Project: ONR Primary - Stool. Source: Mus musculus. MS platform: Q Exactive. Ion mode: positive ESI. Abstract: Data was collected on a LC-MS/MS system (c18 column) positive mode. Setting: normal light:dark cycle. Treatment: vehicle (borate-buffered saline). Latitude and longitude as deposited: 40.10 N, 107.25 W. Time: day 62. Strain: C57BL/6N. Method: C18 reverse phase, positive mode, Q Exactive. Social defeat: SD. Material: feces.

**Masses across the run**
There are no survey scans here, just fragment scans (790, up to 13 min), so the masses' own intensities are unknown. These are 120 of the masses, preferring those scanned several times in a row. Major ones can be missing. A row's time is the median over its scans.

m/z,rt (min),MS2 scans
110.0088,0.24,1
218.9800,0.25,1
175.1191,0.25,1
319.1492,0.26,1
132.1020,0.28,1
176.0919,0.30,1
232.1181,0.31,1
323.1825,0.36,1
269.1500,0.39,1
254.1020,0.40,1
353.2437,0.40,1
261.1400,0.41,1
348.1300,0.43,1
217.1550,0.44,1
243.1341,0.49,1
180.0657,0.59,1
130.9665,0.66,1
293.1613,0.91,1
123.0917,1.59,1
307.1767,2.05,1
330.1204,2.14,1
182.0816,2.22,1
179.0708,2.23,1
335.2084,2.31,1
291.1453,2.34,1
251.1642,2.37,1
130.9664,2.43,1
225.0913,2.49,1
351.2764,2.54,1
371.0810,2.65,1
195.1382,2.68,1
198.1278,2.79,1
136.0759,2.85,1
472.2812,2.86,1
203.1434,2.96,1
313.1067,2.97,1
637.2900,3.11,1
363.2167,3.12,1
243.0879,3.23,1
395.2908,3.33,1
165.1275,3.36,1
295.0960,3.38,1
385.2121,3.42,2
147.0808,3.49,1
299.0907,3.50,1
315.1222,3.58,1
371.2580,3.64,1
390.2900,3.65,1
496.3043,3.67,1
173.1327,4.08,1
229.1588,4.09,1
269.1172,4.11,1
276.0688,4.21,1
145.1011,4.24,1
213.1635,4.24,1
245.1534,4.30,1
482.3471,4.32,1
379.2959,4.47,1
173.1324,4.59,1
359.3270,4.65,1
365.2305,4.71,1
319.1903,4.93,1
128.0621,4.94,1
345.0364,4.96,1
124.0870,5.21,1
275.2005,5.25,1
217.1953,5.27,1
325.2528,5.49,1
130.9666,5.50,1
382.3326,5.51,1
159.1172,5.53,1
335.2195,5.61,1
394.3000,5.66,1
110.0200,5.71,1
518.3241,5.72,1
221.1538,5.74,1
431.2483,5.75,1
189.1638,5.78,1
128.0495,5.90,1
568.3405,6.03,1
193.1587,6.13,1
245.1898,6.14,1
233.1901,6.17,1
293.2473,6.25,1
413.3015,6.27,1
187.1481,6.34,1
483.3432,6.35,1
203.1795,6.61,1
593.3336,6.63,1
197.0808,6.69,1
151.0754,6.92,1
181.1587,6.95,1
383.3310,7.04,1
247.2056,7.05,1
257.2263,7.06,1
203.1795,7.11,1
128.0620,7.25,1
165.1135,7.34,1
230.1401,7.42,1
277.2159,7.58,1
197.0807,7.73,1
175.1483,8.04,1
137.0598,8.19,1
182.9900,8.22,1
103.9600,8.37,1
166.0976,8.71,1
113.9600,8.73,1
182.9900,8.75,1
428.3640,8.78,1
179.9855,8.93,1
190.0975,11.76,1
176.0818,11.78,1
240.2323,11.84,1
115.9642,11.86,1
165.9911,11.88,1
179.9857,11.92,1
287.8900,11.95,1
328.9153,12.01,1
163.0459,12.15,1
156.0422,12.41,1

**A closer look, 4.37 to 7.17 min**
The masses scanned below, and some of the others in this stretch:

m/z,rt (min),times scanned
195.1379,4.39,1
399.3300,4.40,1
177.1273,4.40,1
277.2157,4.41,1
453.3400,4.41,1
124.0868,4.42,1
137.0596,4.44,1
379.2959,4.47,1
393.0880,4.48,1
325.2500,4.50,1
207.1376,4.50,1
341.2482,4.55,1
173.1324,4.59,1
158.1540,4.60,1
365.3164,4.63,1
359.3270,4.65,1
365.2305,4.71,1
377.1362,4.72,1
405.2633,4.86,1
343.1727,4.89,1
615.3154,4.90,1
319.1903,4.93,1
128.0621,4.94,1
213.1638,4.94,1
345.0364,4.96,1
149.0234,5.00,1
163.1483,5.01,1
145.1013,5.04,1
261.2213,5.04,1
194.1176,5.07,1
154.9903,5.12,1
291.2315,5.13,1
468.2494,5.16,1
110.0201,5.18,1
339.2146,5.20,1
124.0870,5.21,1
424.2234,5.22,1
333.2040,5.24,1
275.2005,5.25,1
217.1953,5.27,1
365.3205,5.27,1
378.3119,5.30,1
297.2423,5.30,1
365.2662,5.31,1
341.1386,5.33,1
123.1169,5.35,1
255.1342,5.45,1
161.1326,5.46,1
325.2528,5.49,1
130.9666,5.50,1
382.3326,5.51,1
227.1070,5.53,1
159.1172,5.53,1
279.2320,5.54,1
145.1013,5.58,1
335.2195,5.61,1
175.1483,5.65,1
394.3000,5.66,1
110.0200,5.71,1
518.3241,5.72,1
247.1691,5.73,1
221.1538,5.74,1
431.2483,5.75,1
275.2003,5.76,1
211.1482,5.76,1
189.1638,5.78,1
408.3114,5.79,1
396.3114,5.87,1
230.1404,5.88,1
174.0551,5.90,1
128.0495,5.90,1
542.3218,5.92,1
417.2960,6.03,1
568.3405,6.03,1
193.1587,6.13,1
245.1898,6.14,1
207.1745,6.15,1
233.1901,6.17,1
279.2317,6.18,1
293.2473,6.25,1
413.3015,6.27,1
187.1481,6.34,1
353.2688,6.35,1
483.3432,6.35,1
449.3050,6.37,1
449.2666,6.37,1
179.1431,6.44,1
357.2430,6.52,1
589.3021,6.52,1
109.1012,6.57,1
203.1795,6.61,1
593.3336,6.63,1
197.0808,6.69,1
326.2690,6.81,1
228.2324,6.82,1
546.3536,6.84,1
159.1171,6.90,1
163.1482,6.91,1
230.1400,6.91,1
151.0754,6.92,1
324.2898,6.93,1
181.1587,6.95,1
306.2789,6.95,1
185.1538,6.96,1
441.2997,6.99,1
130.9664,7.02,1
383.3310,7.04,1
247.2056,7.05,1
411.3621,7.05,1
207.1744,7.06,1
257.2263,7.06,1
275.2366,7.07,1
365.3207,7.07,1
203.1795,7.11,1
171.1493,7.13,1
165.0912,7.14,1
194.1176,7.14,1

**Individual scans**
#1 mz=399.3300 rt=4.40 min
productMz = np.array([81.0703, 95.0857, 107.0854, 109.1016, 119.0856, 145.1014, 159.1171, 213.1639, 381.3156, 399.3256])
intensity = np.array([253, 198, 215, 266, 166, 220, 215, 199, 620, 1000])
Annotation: Small ions: 159.1171 C12H15+, 145.1014 C11H13+, 119.0856 C9H11+, 109.1016 C8H13+, 107.0854 C8H11+, 95.0857 C7H11+, 81.0703 C6H9+.

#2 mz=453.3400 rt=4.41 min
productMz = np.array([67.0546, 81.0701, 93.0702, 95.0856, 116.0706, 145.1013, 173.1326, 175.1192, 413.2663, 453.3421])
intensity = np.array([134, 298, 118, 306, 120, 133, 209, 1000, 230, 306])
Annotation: Small ions: 173.1326 C13H17+, 145.1013 C11H13+, 116.0706 C5H10NO2+, 95.0856 C7H11+, 93.0702 C7H9+, 81.0701 C6H9+, 67.0546 C5H7+.

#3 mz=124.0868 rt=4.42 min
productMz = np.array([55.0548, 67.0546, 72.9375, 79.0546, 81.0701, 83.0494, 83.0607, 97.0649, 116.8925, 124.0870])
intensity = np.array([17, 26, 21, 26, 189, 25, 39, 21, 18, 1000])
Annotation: Likely formula C6H9N3 ([M+H]+, ion C6H10N3+).

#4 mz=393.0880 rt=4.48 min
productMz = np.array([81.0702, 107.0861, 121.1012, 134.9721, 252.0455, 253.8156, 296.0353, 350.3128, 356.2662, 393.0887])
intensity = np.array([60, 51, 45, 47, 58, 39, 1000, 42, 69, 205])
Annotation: Ion formula probably C19H18N2NaO4S+. (p = 0.51).
Fragment ions:
81.0702 C6H9+
107.0861 C8H11+
121.1012 C9H13+
134.9721 CH4NaO4S+
296.0353 C14H11NNaO3S+ (loss of C5H7NO)
393.0887 precursor

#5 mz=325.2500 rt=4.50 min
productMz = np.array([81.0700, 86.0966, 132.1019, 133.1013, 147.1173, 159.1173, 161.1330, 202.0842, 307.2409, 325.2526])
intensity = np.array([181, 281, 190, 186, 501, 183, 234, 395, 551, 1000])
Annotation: Precursor loses H2O to 307.2409. Small ions: 161.1330 C12H17+, 159.1173 C12H15+, 147.1173 C11H15+, 133.1013 C10H13+, 86.0966 C5H12N+, 81.0700 C6H9+. Often a marker: 86.0966 (leucine or isoleucine immonium); isomers are possible.

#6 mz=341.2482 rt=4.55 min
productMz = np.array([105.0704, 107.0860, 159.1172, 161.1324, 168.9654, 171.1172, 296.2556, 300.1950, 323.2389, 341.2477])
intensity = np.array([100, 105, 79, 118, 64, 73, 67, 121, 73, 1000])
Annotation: Ion formula probably C23H33O2+. (p = 0.84).
Fragment ions:
105.0704 C8H9+
107.0860 C8H11+
159.1172 C12H15+ (loss of C11H18O2)
161.1324 C12H17+ (loss of C11H16O2)
171.1172 C13H15+ (loss of C10H18O2)
323.2389 C23H31O+ (loss of H2O)
341.2477 precursor
Candidates for C23H32O2 [M+H]+, with the chance of each:
C#CC1(OC(C)=O)CCC2C3CCC4CC=CCC4(C)C3CCC21C, p=0.16
Medrogestone, CC(=O)C1(C)CCC2C3C=C(C)C4=CC(=O)CCC4(C)C3CCC21C, p=0.14
C=C1CC2(CC)C(CCC23OCCC3=O)C2CCC3=CCCCC3C12, p=0.05
not listed, p=0.65

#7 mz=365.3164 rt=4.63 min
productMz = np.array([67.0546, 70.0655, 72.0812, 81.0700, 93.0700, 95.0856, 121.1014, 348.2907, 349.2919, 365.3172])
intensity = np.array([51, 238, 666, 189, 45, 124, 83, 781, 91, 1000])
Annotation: Tentatively the lipid FA 18:3;O amide of putrescine (C22H40N2O2, [M+H]+). (p = 0.84).
Fragment ions:
67.0546 C5H7+
70.0655 C4H8N+
72.0812 C4H10N+
81.0700 C6H9+
93.0700 C7H9+
95.0856 C7H11+
121.1014 C9H13+
348.2907 C22H38NO2+ (loss of NH3)
365.3172 precursor

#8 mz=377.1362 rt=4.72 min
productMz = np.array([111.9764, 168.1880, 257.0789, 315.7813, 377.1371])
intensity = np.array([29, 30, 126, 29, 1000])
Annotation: Likely formula C21H22O5 ([M+Na]+, ion C21H22NaO5+). (p = 0.77). Class: Flavonoids.
Fragment ions:
257.0789 C13H14NaO4+ (loss of C8H8O)
377.1371 precursor
Candidates for C21H22O5 [M+Na]+, with the chance of each:
isoxanthohumol, COc1cc(O)c(CC=C(C)C)c2c1C(=O)CC(c1ccc(O)cc1)O2, p=0.32
Mundulea flavanone B, COc1cc(O)c2c(c1CC=C(C)C)OC(c1ccc(O)cc1)CC2=O, p=0.03
not listed, p=0.65

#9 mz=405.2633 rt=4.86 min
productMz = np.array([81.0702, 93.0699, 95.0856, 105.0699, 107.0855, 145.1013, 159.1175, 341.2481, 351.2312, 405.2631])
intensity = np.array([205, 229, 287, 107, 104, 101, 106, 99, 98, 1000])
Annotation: Likely formula C24H36O5 ([M+H]+, ion C24H37O5+). (p = 0.81).
Fragment ions:
81.0702 C6H9+
93.0699 C7H9+
95.0856 C7H11+
105.0699 C8H9+
107.0855 C8H11+
145.1013 C11H13+
159.1175 C12H15+
341.2481 C23H33O2+ (loss of CH2O2 + H2O)
351.2312 C24H31O2+ (loss of 3 H2O)
405.2631 precursor
Candidates for C24H36O5 [M+H]+, with the chance of each:
3alpha,11-Dihydroxy-12-oxo-5beta-chol-9(11)-en-24-oic Acid, CC(CCC(=O)O)C1CCC2C3CCC4CC(O)CCC4(C)C3=C(O)C(=O)C12C, p=0.11
6,7-diketolithocholic acid, CC(CCC(=O)O)C1CCC2C3C(=O)C(=O)C4CC(O)CCC4(C)C3CCC12C, p=0.05
not listed, p=0.84

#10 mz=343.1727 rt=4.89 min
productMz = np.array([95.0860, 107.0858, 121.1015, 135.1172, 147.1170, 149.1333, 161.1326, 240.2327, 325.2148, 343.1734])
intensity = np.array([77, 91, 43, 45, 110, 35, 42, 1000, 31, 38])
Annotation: Small ions: 147.1170 C11H15+, 107.0858 C8H11+, 95.0860 C7H11+.

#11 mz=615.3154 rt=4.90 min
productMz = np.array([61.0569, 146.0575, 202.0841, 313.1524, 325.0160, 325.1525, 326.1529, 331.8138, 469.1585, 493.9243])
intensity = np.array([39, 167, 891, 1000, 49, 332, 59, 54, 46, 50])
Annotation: [M+Na]+ of C33H44N4O6, probably Urobilinogen, CCC1=C(C)C(Cc2[nH]c(Cc3[nH]c(CC4NC(=O)C(C)=C4CC)c(C)c3CCC(=O)O)c(CCC(=O)O)c2C)NC1=O. (p = 0.73).
Fragment ions:
146.0575 C7H9NNaO+
202.0841 C10H13NNaO2+
Candidates for C33H44N4O6 [M+Na]+, with the chance of each:
Urobilinogen, CCC1=C(C)C(Cc2[nH]c(Cc3[nH]c(CC4NC(=O)C(C)=C4CC)c(C)c3CCC(=O)O)c(CCC(=O)O)c2C)NC1=O, p=0.73
CCC1=C(C)C(Cc2[nH]c(Cc3[nH]c(CC4NC(=O)C(CC)=C4C)c(C)c3CCC(=O)O)c(CCC(=O)O)c2C)NC1=O, p=0.08
not listed, p=0.19

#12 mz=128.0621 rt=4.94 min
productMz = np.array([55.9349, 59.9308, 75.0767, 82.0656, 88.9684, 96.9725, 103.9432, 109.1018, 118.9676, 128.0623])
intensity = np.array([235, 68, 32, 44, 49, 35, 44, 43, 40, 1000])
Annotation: Likely inorganic or metal-containing ion. (p = 0.80)

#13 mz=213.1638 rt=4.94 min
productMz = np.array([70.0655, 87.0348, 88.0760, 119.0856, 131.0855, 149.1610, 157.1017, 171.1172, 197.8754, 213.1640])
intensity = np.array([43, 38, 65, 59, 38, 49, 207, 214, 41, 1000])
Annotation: Precursor loses C3H6 to 171.1172, C4H8 to 157.1017. Small ions: 171.1172 C13H15+, 157.1017 C12H13+, 131.0855 C10H11+, 119.0856 C9H11+.

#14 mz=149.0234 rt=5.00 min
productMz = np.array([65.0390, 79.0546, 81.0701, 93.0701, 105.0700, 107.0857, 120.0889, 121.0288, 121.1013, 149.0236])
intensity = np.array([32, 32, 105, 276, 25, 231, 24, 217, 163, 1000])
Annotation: Composition C8H5O3+; not identified further.

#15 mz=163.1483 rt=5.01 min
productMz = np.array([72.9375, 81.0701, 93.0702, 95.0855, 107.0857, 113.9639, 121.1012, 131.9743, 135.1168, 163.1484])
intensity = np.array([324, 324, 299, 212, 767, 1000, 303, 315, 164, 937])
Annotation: Composition C12H19+; not identified further. (p = 0.99).
Fragment ions:
81.0701 C6H9+ (loss of C6H10)
93.0702 C7H9+ (loss of C5H10)
95.0855 C7H11+ (loss of C5H8)
107.0857 C8H11+ (loss of C4H8)
121.1012 C9H13+ (loss of C3H6)
135.1168 C10H15+ (loss of C2H4)
163.1484 precursor

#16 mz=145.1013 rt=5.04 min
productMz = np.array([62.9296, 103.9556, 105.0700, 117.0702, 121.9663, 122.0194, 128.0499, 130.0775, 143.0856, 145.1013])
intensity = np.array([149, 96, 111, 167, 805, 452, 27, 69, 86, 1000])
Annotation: Composition C11H13+; not identified further. A better scan would help confirm this. Some main peaks are unassigned, so the spectrum may be mixed.

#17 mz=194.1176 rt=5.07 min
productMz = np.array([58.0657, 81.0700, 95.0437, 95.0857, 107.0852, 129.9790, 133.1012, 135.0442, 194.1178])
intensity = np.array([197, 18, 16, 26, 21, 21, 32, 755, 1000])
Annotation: Tentatively (4-carboxyphenyl)methyl-trimethylazanium, C[N+](C)(C)Cc1ccc(C(=O)O)cc1 (C11H16NO2, [M]+). (p = 0.57).
Fragment ions:
58.0657 C3H8N+ (loss of C8H8O2)
133.1012 C10H13+ (loss of CH3NO2)
135.0442 C8H7O2+ (loss of C3H9N)
194.1178 precursor
Candidates for C11H16NO2 [M]+, with the chance of each:
(4-carboxyphenyl)methyl-trimethylazanium, C[N+](C)(C)Cc1ccc(C(=O)O)cc1, p=0.57
(3-carboxyphenyl)methyl-trimethylazanium, C[N+](C)(C)Cc1cccc(C(=O)O)c1, p=0.06
not listed, p=0.37

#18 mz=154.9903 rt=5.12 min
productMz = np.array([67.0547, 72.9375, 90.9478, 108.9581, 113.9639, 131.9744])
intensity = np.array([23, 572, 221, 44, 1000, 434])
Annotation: Likely inorganic or metal-containing ion. (p = 0.80)

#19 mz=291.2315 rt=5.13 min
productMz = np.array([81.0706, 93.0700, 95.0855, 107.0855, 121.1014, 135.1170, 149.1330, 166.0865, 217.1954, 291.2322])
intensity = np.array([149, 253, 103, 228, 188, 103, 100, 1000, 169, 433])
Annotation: Ion formula probably C19H31O2+. Another ion of the same compound would help confirm this. (p = 0.86).
Fragment ions:
81.0706 C6H9+
93.0700 C7H9+ (loss of C12H22O2)
95.0855 C7H11+ (loss of C12H20O2)
107.0855 C8H11+ (loss of C11H20O2)
121.1014 C9H13+ (loss of C10H18O2)
135.1170 C10H15+ (loss of C9H16O2)
149.1330 C11H17+ (loss of C8H14O2)
217.1954 C16H25+ (loss of C3H6O2)
291.2322 precursor

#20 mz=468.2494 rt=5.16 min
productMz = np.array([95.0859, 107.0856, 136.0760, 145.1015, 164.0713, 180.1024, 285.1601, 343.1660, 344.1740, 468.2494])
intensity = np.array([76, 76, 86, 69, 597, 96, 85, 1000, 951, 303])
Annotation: Tentative formulas, best first: C26H34N3O5+, score 0.75. If right, neutral C26H33N3O5, [M+H]+. If C26H34N3O5+: assigned ions: 343.1660 C19H23N2O4+, 285.1601 C17H21N2O2+, 180.1024 C10H14NO2+, 164.0713 C9H10NO2+, 145.1015 C11H13+, 136.0760 C8H10NO+, 107.0856 C8H11+, 95.0859 C7H11+.

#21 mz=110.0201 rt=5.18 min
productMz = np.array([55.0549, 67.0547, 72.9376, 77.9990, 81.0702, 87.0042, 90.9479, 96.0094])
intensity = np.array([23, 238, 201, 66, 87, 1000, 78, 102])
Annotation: No confident match or formula.

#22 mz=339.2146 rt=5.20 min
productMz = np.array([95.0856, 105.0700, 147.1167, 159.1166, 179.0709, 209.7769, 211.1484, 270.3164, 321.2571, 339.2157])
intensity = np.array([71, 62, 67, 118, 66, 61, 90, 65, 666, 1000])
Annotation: Small ions: 159.1166 C12H15+, 147.1167 C11H15+, 105.0700 C8H9+, 95.0856 C7H11+.

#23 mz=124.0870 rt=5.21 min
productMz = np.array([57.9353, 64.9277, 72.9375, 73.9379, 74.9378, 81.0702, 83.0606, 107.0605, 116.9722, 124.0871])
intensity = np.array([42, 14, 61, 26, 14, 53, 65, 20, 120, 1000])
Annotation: Composition C6H10N3+; not identified further.

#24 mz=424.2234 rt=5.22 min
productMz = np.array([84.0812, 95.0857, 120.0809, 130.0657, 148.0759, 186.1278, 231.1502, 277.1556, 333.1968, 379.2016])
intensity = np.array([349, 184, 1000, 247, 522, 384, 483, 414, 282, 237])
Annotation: Likely formula C24H29N3O4 ([M+H]+, ion C24H30N3O4+). (p = 0.76).
Fragment ions:
84.0812 C5H10N+
95.0857 C7H11+
120.0809 C8H10N+
130.0657 C9H8N+
148.0759 C9H10NO+
186.1278 C13H16N+
231.1502 C14H19N2O+ (loss of C10H11NO3)
277.1556 C15H21N2O3+ (loss of C9H9NO)
333.1968 C22H25N2O+ (loss of C2H5NO3)
379.2016 C23H27N2O3+ (loss of CH3NO)

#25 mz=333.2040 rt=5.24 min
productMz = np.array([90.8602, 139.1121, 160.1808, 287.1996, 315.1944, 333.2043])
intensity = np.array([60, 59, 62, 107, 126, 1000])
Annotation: Ion formula probably C18H30NaO4+. (p = 0.72).
Fragment ions:
139.1121 C9H15O+ (loss of C9H15NaO3)
287.1996 C17H28NaO2+ (loss of CH2O2)
315.1944 C18H28NaO3+ (loss of H2O)
333.2043 precursor

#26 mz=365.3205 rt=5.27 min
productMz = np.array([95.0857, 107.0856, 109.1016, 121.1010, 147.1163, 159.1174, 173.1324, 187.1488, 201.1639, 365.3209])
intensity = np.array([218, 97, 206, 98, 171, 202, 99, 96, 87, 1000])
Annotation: Ion formula probably C27H41+. (p = 0.85).
Fragment ions:
95.0857 C7H11+
107.0856 C8H11+
109.1016 C8H13+
121.1010 C9H13+
147.1163 C11H15+
159.1174 C12H15+
173.1324 C13H17+ (loss of C14H24)
187.1488 C14H19+ (loss of C13H22)
201.1639 C15H21+ (loss of C12H20)
365.3209 precursor

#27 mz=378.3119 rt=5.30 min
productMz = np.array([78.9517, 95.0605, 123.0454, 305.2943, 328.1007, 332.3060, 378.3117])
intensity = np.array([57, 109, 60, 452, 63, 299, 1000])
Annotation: Composition C22H40N3O2+; not identified further.

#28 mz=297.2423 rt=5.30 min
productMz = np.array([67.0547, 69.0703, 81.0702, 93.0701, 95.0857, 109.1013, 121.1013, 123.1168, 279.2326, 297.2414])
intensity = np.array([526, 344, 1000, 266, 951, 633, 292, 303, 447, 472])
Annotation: Tentatively the lipid FA 18:1;O2 (C18H34O4, [M+H-H2O]+). (p = 0.55).
Fragment ions:
67.0547 C5H7+
69.0703 C5H9+
81.0702 C6H9+
93.0701 C7H9+
95.0857 C7H11+
109.1013 C8H13+ (loss of C10H20O3)
121.1013 C9H13+ (loss of C9H20O3)
123.1168 C9H15+ (loss of C9H18O3)
279.2326 C18H31O2+ (loss of H2O)
297.2414 precursor

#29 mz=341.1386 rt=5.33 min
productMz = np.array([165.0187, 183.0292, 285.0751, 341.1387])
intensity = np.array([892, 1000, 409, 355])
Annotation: Tentatively 8-Prenylnaringenin, CC(C)=CCc1c(O)cc(O)c2c1OC(c1ccc(O)cc1)CC2=O (C20H20O5, [M+H]+). (p = 0.51).
Fragment ions:
165.0187 C8H5O4+ (loss of C12H16O)
183.0292 C8H7O5+ (loss of C12H14)
285.0751 C16H13O5+ (loss of C4H8)
341.1387 precursor
Candidates for C20H20O5 [M+H]+, with the chance of each:
8-Prenylnaringenin, CC(C)=CCc1c(O)cc(O)c2c1OC(c1ccc(O)cc1)CC2=O, p=0.51
6-Prenylnaringenin, CC(C)=CCc1c(O)cc2c(c1O)C(=O)CC(c1ccc(O)cc1)O2, p=0.21
not listed, p=0.28

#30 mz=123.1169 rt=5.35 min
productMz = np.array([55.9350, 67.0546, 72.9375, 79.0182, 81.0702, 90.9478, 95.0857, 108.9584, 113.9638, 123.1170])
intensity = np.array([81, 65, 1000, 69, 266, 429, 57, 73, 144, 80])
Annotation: Composition C9H15+; not identified further. A better scan would help confirm this. Some main peaks are unassigned, so the spectrum may be mixed.

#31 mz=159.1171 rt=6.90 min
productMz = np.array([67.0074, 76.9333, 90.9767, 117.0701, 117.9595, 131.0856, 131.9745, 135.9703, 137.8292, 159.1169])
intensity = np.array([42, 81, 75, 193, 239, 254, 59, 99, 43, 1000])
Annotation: Composition C12H15+; not identified further. A better scan would help confirm this.

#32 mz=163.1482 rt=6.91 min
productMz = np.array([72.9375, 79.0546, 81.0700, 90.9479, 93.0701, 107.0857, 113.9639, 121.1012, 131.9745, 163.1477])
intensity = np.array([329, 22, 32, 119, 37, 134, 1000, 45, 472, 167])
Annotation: Composition C12H19+; not identified further. A better scan would help confirm this. Some main peaks are unassigned, so the spectrum may be mixed.

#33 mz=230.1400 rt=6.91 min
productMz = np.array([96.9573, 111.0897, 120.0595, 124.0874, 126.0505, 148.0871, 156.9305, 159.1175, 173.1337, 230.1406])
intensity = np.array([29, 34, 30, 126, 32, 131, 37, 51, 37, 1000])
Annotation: Composition C12H16N5+; not identified further. A better scan would help confirm this.

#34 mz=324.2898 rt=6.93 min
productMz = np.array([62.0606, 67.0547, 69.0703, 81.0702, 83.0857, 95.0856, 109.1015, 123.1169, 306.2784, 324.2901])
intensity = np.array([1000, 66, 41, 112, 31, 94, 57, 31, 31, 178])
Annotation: Lipid NAE 18:2 (C20H37NO2, [M+H]+); chains and positions are not fixed. (p = 0.99).
Fragment ions:
62.0606 C2H8NO+
67.0547 C5H7+
69.0703 C5H9+
81.0702 C6H9+
95.0856 C7H11+
109.1015 C8H13+
324.2901 precursor

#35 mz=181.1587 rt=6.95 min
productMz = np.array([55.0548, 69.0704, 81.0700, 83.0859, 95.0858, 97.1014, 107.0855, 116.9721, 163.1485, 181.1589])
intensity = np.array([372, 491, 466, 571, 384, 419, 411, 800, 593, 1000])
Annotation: Composition C12H21O+; not identified further. (p = 1.00).
Fragment ions:
55.0548 C4H7+ (loss of C8H14O)
69.0704 C5H9+ (loss of C7H12O)
81.0700 C6H9+ (loss of C6H12O)
83.0859 C6H11+ (loss of C6H10O)
95.0858 C7H11+ (loss of C5H10O)
97.1014 C7H13+ (loss of C5H8O)
107.0855 C8H11+ (loss of C4H10O)
163.1485 C12H19+ (loss of H2O)
181.1589 precursor

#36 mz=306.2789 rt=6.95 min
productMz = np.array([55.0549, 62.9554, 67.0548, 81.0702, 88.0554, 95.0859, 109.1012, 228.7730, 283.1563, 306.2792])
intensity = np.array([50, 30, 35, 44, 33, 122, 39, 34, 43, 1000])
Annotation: Comes out with scan 34, and together they fit one molecule, C20H37NO2, as [M+H]+ there and [M+H-H2O]+ here. That would make the ion C20H36NO+.
Fragment ions:
55.0549 C4H7+
67.0548 C5H7+
81.0702 C6H9+
95.0859 C7H11+
109.1012 C8H13+ (loss of C12H23NO)
306.2792 precursor

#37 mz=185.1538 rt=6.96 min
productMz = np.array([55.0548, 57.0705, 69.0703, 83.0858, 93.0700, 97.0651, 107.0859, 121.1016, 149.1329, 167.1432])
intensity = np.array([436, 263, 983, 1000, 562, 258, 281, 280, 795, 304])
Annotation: Likely delta-Undecalactone, CCCCCCC1CCCC(=O)O1 or a close isomer (C11H20O2, [M+H]+). (p = 0.79).
Fragment ions:
55.0548 C4H7+ (loss of C7H14O2)
57.0705 C4H9+ (loss of C7H12O2)
69.0703 C5H9+ (loss of C6H12O2)
83.0858 C6H11+ (loss of C5H10O2)
93.0700 C7H9+
97.0651 C6H9O+ (loss of C5H12O)
107.0859 C8H11+
121.1016 C9H13+
149.1329 C11H17+ (loss of 2 H2O)
167.1432 C11H19O+ (loss of H2O)
Candidates, with the chance of each:
delta-Undecalactone, CCCCCCC1CCCC(=O)O1 as [M+H]+, p=0.31
11-hydroxyundecanoic acid, O=C(O)CCCCCCCCCCO as [M+H-H2O]+, p=0.06
CCCCCCC1(C)CCC(=O)O1 as [M+H]+, p=0.04
not listed, p=0.59

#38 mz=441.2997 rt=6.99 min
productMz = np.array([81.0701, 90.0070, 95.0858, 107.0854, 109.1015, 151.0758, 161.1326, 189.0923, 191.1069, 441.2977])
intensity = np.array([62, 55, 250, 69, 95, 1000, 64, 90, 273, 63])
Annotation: Tentatively 13'-carboxy-gamma-tocotrienol, CC(=CCCC(C)=CCCC1(C)CCc2cc(O)c(C)c(C)c2O1)CCC=C(C)C(=O)O or a related isomer (C28H40O4, [M+H]+). (p = 0.52). Class: Prenol lipids.
Fragment ions:
81.0701 C6H9+
95.0858 C7H11+
107.0854 C8H11+
109.1015 C8H13+
151.0758 C9H11O2+
161.1326 C12H17+
189.0923 C12H13O2+
191.1069 C12H15O2+
441.2977 precursor
Candidates for C28H40O4 [M+H]+, with the chance of each:
13'-carboxy-gamma-tocotrienol, CC(=CCCC(C)=CCCC1(C)CCc2cc(O)c(C)c(C)c2O1)CCC=C(C)C(=O)O, p=0.35
CC(=CCCC(C)=CCCC1(C)CCc2c(C)c(O)cc(C)c2O1)CCC=C(C)C(=O)O, p=0.05
not listed, p=0.60

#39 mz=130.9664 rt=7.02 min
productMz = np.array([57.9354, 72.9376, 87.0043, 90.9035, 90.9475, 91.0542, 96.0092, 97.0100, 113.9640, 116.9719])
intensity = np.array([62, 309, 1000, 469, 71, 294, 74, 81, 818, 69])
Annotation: Likely inorganic or metal-containing ion. (p = 0.80)

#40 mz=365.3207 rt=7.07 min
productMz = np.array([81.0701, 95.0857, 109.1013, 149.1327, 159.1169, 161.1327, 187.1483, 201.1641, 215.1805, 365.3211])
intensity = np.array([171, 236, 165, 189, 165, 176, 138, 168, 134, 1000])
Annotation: Ion formula probably C27H41+. (p = 0.88).
Fragment ions:
81.0701 C6H9+
95.0857 C7H11+
109.1013 C8H13+
149.1327 C11H17+
159.1169 C12H15+
161.1327 C12H17+
187.1483 C14H19+ (loss of C13H22)
201.1641 C15H21+ (loss of C12H20)
215.1805 C16H23+ (loss of C11H18)
365.3211 precursor

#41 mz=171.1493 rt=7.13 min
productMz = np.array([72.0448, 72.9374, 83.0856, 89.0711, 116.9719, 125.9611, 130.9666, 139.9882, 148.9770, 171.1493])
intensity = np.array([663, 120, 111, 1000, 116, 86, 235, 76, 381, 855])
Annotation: Tentatively 3-Cyclohexyl-1,1-dimethylurea, CN(C)C(=O)NC1CCCCC1 (C9H18N2O, [M+H]+). (p = 0.57).
Fragment ions:
72.0448 C3H6NO+ (loss of C6H13N)
83.0856 C6H11+ (loss of C3H8N2O)
89.0711 C3H9N2O+ (loss of C6H10)
171.1493 precursor
Candidates for C9H18N2O [M+H]+, with the chance of each:
3-Cyclohexyl-1,1-dimethylurea, CN(C)C(=O)NC1CCCCC1, p=0.57
not listed, p=0.43

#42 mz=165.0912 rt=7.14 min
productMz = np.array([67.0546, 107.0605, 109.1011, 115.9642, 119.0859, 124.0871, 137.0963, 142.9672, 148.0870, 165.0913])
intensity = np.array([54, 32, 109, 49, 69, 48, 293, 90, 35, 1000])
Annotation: Tentatively Duroquinone, CC1=C(C)C(=O)C(C)=C(C)C1=O (C10H12O2, [M+H]+). (p = 0.62).
Fragment ions:
67.0546 C5H7+ (loss of C5H6O2)
109.1011 C8H13+ (loss of C2O2)
119.0859 C9H11+ (loss of CH2O2)
137.0963 C9H13O+ (loss of CO)
165.0913 precursor
Candidates for C10H12O2 [M+H]+, with the chance of each:
Duroquinone, CC1=C(C)C(=O)C(C)=C(C)C1=O, p=0.62
CC1=C2CCC(C)C=C2OC1=O, p=0.04
not listed, p=0.34

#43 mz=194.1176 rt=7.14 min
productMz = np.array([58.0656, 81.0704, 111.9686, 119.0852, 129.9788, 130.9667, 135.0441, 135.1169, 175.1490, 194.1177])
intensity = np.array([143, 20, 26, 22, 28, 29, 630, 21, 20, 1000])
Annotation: Tentatively (4-carboxyphenyl)methyl-trimethylazanium, C[N+](C)(C)Cc1ccc(C(=O)O)cc1 (C11H16NO2, [M]+). (p = 0.57).
Fragment ions:
58.0656 C3H8N+ (loss of C8H8O2)
135.0441 C8H7O2+ (loss of C3H9N)
194.1177 precursor
Candidates for C11H16NO2 [M]+, with the chance of each:
(4-carboxyphenyl)methyl-trimethylazanium, C[N+](C)(C)Cc1ccc(C(=O)O)cc1, p=0.57
(3-carboxyphenyl)methyl-trimethylazanium, C[N+](C)(C)Cc1cccc(C(=O)O)c1, p=0.06
not listed, p=0.37

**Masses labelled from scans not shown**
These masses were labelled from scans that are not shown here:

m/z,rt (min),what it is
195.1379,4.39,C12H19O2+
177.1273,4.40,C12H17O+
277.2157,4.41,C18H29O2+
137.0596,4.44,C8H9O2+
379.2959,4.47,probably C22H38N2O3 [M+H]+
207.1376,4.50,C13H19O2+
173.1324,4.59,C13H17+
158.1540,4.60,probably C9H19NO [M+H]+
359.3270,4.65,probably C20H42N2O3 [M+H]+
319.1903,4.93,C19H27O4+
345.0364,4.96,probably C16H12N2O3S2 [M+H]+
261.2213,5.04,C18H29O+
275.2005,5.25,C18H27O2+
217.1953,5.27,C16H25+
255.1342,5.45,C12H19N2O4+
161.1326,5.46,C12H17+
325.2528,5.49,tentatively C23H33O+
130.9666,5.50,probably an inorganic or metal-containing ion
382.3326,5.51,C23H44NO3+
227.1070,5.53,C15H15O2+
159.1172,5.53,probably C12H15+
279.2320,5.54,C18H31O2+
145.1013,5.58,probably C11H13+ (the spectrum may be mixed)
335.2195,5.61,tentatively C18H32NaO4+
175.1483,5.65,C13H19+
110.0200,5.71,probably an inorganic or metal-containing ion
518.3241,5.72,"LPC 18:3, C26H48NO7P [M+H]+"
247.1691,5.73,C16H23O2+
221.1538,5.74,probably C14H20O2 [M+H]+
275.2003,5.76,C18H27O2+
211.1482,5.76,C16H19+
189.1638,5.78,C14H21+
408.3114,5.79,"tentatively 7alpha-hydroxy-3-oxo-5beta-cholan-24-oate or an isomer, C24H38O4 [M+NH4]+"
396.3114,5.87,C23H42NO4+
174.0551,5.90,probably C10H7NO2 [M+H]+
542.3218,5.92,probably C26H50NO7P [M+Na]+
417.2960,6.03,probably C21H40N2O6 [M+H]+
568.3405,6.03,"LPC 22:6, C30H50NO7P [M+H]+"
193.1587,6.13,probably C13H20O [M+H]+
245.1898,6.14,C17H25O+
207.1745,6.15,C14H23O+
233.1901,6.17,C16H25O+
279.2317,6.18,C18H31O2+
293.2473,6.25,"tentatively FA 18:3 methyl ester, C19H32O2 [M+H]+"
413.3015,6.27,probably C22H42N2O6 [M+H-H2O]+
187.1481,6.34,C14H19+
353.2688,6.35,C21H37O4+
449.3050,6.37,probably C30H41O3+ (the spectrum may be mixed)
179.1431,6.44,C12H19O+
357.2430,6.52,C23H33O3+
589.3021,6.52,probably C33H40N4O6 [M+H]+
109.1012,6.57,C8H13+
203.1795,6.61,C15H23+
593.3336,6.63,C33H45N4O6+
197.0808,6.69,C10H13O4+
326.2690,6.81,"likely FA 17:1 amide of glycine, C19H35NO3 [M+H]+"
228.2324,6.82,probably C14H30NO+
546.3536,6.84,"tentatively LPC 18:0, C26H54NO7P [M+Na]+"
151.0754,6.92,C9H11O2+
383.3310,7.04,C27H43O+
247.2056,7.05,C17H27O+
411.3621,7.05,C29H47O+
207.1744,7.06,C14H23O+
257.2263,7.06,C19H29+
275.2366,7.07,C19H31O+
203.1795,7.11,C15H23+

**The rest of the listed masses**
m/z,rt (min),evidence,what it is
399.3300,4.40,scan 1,unknown
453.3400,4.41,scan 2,unknown
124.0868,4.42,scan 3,probably C6H9N3 [M+H]+
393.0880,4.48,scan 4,tentatively C19H18N2NaO4S+
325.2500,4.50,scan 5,unknown
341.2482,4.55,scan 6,tentatively C23H33O2+
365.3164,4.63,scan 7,"tentatively FA 18:3;O amide of putrescine, C22H40N2O2 [M+H]+"
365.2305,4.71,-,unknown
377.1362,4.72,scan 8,probably C21H22O5 [M+Na]+
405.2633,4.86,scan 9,probably C24H36O5 [M+H]+
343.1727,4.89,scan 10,unknown
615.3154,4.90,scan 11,"likely Urobilinogen, C33H44N4O6 [M+Na]+"
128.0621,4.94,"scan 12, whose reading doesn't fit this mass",unknown
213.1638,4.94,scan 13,unknown
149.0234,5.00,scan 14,probably C8H5O3+
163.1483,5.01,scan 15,C12H19+
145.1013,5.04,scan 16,probably C11H13+ (the spectrum may be mixed)
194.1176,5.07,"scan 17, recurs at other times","tentatively (4-carboxyphenyl)methyl-trimethylazanium, C11H16NO2 [M]+, usually a lab contaminant (perhaps background, or a peak's tail)"
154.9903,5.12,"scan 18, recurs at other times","probably an inorganic or metal-containing ion (perhaps background, or a peak's tail)"
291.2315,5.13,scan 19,tentatively C19H31O2+
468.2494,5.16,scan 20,unknown
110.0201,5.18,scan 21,unknown
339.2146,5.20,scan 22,unknown
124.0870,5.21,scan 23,probably C6H10N3+
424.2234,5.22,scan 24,probably C24H29N3O4 [M+H]+
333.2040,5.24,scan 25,tentatively C18H30NaO4+
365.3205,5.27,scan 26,tentatively C27H41+
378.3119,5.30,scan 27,probably C22H40N3O2+
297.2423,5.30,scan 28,"tentatively FA 18:1;O2, C18H34O4 [M+H-H2O]+"
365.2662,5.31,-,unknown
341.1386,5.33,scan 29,"tentatively 8-Prenylnaringenin, C20H20O5 [M+H]+"
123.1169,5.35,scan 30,probably C9H15+ (the spectrum may be mixed)
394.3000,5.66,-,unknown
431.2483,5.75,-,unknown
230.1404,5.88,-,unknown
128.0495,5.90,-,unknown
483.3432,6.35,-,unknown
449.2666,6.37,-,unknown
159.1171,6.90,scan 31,probably C12H15+
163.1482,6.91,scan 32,probably C12H19+ (the spectrum may be mixed)
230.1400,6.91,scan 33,probably C12H16N5+
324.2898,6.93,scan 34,"NAE 18:2, C20H37NO2 [M+H]+"
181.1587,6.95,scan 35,C12H21O+
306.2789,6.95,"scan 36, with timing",probably [M+H-H2O]+ of the molecule that gives 324.2898 (NAE 18:2)
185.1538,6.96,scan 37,"likely delta-Undecalactone or an isomer, C11H20O2 [M+H]+"
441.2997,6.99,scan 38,"tentatively 13'-carboxy-gamma-tocotrienol or an isomer, C28H40O4 [M+H]+"
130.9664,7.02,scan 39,probably an inorganic or metal-containing ion
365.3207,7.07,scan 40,tentatively C27H41+
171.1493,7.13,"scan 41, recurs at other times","tentatively 3-Cyclohexyl-1,1-dimethylurea, C9H18N2O [M+H]+ (perhaps background, or a peak's tail)"
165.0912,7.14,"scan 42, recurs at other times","tentatively Duroquinone, C10H12O2 [M+H]+ (perhaps background, or a peak's tail)"
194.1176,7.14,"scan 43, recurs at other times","tentatively (4-carboxyphenyl)methyl-trimethylazanium, C11H16NO2 [M]+, usually a lab contaminant (perhaps background, or a peak's tail)"

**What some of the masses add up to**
- At 6.93 min, 2 masses probably come from one molecule, NAE 18:2 (C20H37NO2): 324.2898 [M+H]+ and 306.2789 [M+H-H2O]+.